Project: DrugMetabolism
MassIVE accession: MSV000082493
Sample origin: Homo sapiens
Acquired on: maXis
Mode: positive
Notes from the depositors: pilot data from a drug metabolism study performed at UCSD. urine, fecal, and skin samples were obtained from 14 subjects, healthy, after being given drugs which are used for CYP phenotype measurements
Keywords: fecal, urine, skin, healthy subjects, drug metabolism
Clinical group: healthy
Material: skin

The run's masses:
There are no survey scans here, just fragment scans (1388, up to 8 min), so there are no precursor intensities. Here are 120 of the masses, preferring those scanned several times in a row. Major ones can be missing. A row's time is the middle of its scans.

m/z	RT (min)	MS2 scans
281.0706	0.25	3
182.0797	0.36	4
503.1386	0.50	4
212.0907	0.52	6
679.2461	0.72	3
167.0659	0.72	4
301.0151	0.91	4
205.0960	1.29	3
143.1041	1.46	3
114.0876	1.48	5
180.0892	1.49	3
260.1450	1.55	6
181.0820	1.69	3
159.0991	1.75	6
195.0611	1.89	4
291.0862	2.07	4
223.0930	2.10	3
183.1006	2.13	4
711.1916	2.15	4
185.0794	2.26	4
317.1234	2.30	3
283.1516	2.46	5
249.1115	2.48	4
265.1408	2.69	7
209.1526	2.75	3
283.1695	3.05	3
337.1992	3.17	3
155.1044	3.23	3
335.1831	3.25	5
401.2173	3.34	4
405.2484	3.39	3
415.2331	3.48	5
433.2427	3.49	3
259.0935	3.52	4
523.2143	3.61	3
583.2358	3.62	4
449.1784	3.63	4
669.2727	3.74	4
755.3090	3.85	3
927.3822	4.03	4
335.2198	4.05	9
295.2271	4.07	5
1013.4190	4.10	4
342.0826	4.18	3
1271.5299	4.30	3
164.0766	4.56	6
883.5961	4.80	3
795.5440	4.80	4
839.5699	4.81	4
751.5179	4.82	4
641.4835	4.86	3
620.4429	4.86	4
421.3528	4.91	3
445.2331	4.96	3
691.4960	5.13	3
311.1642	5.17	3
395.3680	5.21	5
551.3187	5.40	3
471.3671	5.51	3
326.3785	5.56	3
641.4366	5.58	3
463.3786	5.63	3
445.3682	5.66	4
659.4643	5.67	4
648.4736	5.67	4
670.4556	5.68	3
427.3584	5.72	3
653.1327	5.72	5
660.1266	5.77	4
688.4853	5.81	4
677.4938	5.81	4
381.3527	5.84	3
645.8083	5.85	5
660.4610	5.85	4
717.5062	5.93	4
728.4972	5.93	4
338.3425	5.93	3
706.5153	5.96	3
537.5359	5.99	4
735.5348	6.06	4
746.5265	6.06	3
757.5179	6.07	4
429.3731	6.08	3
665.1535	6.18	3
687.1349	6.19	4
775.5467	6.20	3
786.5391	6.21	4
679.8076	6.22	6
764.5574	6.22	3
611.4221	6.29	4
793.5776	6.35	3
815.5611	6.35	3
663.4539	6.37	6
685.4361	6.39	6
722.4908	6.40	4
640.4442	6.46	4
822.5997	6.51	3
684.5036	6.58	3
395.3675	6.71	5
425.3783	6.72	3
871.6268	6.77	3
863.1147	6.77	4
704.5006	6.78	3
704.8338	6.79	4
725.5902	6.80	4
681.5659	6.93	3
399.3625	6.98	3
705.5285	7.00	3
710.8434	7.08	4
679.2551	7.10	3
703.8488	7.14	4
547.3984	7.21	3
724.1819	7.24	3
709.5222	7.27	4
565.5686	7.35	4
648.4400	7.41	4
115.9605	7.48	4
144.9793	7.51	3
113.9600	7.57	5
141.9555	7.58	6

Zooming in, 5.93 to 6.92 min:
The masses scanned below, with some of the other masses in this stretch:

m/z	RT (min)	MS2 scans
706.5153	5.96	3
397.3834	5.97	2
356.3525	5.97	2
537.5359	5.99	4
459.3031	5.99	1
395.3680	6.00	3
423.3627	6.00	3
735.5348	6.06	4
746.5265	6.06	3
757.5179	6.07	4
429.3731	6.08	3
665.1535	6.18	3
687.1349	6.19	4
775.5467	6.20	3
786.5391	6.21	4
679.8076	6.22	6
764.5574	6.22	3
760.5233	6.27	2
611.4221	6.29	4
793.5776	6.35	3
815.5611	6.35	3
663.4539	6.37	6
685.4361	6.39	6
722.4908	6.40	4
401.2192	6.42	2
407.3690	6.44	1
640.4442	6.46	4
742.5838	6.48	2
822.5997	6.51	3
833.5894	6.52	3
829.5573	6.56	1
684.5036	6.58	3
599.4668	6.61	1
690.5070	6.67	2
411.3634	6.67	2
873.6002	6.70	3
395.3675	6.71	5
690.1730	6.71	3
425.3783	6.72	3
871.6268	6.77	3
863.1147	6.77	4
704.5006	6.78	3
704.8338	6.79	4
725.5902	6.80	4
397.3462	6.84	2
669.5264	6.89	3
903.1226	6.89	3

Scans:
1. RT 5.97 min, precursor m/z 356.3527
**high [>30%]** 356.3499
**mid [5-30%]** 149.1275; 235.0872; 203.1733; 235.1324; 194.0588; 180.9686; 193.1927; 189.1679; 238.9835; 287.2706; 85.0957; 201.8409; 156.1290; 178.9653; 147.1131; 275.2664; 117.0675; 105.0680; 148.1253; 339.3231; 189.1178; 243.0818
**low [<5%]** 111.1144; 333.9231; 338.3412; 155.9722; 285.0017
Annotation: Tentative composition C22H46NO2+.

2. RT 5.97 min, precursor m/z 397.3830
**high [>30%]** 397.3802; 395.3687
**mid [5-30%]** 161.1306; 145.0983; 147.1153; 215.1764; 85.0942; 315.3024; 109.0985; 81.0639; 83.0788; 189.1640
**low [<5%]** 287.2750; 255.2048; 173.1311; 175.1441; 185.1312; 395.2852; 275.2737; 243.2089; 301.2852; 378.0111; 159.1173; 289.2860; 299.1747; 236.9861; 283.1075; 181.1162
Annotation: Composition C29H49+; not identified further. A better scan would help confirm this.

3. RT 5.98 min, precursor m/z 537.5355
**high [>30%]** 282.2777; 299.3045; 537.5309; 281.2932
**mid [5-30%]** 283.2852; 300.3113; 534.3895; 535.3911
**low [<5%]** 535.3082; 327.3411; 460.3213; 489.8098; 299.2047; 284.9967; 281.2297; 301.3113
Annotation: [M+H]+ of C34H68N2O2; a weak lead is N-[2-(hexadecanoylamino)ethyl]hexadecanamide, CCCCCCCCCCCCCCCC(=O)NCCNC(=O)CCCCCCCCCCCCCCC or something close to it. Likely class: Fatty Acyls.
Annotated peaks: 281.2932 C18H37N2+ | 282.2777 C18H36NO+ | 299.3045 C18H39N2O+ | 537.5309 C34H69N2O2+ precursor

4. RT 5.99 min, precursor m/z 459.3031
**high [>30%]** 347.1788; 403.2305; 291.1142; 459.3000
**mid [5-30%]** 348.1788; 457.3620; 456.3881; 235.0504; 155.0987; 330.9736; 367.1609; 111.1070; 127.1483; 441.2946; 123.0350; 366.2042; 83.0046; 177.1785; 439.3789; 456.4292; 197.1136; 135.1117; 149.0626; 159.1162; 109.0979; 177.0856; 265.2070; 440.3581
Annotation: Tentative composition C30H39N2O2+.

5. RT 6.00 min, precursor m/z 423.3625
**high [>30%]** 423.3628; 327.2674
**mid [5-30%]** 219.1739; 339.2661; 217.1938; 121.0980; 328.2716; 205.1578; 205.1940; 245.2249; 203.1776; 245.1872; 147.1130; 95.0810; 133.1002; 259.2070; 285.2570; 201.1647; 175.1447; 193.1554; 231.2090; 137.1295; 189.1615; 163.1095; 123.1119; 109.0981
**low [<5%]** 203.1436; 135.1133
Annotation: C30H47O+; most likely C30H46O as [M+H]+. No structure assigned.
Annotated peaks: 133.1002 C10H13+ | 163.1095 C11H15O+ | 189.1615 C14H21+ | 193.1554 C13H21O+ | 203.1436 C14H19O+ | 203.1776 C15H23+ | 205.1578 C14H21O+ | 205.1940 C15H25+ | 217.1938 C16H25+ | 219.1739 C15H23O+ | 231.2090 C17H27+ (C13H20O lost) | 245.1872 C17H25O+ (C13H22 lost) | 245.2249 C18H29+ (C12H18O lost) | 285.2570 C21H33+ (C9H14O lost) | 327.2674 C23H35O+ (C7H12 lost) | 339.2661 C24H35O+ (C6H12 lost) | 423.3628 C30H47O+ precursor

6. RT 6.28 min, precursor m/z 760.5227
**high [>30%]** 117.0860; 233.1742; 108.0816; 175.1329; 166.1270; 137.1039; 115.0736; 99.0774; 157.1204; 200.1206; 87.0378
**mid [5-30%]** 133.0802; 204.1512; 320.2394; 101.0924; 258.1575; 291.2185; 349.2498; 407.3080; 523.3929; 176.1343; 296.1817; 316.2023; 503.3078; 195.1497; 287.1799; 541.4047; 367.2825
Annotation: Tentative composition C42H76NNaO7P+. Another ion of the same compound would help confirm this.
Annotated peaks: 108.0816 C7H10N+ | 115.0736 C6H11O2+ | 157.1204 C9H17O2+ | 175.1329 C9H19O3+ | 233.1742 C12H25O4+

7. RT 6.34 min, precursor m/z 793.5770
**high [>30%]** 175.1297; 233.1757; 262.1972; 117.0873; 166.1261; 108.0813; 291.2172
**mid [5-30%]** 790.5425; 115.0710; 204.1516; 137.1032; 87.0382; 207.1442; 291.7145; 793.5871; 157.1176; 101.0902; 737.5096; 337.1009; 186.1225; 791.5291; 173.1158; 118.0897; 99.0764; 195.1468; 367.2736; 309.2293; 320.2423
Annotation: Tentative composition C44H83NaO8P+. Another ion of the same compound would help confirm this.

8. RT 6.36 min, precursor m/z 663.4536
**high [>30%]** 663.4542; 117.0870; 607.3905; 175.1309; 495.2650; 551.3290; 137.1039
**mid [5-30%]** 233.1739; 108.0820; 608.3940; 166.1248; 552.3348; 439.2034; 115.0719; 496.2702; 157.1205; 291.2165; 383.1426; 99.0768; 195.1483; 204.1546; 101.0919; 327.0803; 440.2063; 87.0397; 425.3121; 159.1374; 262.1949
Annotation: Composition C42H64O4P+; not identified further. A better scan would help confirm this.

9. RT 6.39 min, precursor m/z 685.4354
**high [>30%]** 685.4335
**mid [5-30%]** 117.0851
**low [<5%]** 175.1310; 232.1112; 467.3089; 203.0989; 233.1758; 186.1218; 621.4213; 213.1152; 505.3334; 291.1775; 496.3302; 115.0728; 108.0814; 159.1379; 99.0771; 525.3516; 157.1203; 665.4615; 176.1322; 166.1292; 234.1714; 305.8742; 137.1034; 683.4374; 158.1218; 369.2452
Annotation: Composition C42H63NaO4P+; not identified further. Another ion of the same compound would help confirm this.

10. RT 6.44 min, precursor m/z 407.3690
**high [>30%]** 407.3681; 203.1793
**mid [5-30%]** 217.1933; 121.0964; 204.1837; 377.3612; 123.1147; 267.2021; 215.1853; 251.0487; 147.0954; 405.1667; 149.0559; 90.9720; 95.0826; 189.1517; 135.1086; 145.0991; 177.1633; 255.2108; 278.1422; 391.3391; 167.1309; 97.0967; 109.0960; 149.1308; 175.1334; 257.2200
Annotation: Composition C30H47+; not identified further. A better scan would help confirm this.
Annotated peaks: 123.1147 C9H15+ | 145.0991 C11H13+ | 149.1308 C11H17+ | 177.1633 C13H21+ | 203.1793 C15H23+ | 217.1933 C16H25+ (C14H22 lost) | 255.2108 C19H27+ (C11H20 lost) | 407.3681 C30H47+ precursor

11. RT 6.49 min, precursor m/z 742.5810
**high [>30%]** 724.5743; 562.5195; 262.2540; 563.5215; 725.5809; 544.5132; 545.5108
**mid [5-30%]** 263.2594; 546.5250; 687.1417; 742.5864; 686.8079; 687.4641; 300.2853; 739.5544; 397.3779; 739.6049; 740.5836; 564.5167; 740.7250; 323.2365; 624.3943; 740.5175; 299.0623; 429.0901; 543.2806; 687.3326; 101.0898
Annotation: C42H80NO9+; most likely C42H79NO9 as [M+H]+. No structure assigned. Likely class: Sphingolipids.
Annotated peaks: 300.2853 C18H38NO2+ | 323.2365 C23H31O+ | 397.3779 C29H49+ | 545.5108 C33H69O5+ (C9H11NO4 lost) | 546.5250 C36H68NO2+ (C6H12O7 lost) | 562.5195 C36H68NO3+ (C6H12O6 lost) | 724.5743 C42H78NO8+ (H2O lost)

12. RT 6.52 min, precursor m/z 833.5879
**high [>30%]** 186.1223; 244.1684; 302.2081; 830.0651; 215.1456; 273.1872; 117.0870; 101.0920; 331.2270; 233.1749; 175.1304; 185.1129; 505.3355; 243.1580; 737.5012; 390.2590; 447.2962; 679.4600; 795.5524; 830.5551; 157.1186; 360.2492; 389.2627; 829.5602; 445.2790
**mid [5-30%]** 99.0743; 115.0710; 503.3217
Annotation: A weak lead: PC 40:7, C48H82NO8P, [M+H]+. The selected precursor is its M+1 isotope peak.

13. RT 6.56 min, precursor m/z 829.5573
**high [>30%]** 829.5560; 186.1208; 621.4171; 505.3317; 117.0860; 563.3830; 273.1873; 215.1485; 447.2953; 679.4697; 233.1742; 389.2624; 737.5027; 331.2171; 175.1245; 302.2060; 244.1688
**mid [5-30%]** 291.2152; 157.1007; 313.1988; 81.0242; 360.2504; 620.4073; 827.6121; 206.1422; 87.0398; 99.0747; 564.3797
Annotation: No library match. No formula scored well. By mass alone: 157.1007 C12H13+.

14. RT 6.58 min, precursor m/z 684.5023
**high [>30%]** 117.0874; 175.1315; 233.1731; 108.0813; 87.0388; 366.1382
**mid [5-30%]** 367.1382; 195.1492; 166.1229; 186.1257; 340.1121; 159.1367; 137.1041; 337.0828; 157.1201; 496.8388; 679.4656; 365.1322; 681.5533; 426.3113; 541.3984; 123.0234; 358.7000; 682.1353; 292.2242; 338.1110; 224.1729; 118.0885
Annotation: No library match. No formula scored well. By mass alone: 166.1229 C10H16NO+, 108.0813 C7H10N+.

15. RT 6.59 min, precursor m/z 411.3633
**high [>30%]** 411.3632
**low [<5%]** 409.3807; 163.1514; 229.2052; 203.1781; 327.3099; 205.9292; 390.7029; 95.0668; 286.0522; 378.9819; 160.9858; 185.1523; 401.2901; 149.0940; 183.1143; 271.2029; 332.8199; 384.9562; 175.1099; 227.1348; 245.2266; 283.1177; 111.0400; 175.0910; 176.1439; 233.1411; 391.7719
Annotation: Tentative composition C29H47O+. A better scan would help confirm this.

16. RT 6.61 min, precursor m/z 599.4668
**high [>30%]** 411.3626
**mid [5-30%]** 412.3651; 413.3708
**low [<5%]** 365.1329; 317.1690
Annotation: C38H63O5+; most likely C38H62O5 as [M+H]+. No structure assigned.
Candidates for C38H62O5 [M+H]+, with the chance of each: CCC(CCC(C)C1CCC2C3C(=O)C=C4CC(OC(=O)CCCCCCCC(=O)O)CCC4(C)C3CCC12C)C(C)C (in silico): 0.15 | not listed: 0.85
Annotated peaks: 411.3626 C29H47O+ (C9H16O4 lost)

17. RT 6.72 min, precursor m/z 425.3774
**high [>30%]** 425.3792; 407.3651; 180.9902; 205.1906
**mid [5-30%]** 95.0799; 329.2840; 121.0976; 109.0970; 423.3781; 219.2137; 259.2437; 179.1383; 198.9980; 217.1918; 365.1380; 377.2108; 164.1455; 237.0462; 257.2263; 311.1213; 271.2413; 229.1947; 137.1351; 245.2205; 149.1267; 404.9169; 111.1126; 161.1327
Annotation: Tentative composition C30H49O+. Much of the strong signal is not assigned to this ion.

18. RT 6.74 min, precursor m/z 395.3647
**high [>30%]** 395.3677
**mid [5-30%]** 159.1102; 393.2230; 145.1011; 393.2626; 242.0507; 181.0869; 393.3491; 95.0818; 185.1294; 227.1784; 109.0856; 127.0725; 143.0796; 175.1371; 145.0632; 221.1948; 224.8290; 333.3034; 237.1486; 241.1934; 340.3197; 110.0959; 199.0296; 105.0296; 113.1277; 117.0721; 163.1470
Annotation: Tentative composition C29H47+. A better scan would help confirm this.

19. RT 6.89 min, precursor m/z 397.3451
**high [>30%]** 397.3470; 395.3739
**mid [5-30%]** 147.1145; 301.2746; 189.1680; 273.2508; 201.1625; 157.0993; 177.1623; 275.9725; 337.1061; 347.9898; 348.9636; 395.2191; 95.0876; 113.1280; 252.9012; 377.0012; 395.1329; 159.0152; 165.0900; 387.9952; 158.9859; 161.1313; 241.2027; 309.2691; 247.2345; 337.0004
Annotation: Composition C28H45O+; not identified further. A better scan would help confirm this.

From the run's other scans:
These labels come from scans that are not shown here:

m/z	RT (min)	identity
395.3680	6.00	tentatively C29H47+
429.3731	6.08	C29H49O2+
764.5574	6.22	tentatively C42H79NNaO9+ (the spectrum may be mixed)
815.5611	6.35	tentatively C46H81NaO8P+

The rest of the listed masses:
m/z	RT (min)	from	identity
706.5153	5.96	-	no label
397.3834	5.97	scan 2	probably C29H49+
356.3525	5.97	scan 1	tentatively C22H46NO2+
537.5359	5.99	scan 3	tentatively N-[2-(hexadecanoylamino)ethyl]hexadecanamide or an isomer, C34H68N2O2 [M+H]+, usually a lab contaminant
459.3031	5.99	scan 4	tentatively C30H39N2O2+
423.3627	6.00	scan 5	probably C30H46O [M+H]+
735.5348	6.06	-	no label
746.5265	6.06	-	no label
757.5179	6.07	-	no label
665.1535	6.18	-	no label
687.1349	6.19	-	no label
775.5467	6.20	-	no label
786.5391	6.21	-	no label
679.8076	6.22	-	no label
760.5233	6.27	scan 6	tentatively C42H76NNaO7P+
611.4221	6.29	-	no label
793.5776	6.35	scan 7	tentatively C44H83NaO8P+
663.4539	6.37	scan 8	probably C42H64O4P+
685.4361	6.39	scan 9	probably C42H63NaO4P+
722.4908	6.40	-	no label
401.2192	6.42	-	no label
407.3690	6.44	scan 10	probably C30H47+
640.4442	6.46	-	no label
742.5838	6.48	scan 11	probably C42H79NO9 [M+H]+
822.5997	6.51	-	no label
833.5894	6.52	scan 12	perhaps an isotope peak of C48H83NO8P+
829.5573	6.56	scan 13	no label
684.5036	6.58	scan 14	no label
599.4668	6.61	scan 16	probably C38H62O5 [M+H]+
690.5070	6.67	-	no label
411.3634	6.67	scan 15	tentatively C29H47O+
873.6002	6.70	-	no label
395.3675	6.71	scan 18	tentatively C29H47+
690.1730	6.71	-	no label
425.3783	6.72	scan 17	tentatively C30H49O+ (the spectrum may be mixed)
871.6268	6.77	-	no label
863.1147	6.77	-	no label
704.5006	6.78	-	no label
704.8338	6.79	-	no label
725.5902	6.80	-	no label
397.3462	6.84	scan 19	probably C28H45O+
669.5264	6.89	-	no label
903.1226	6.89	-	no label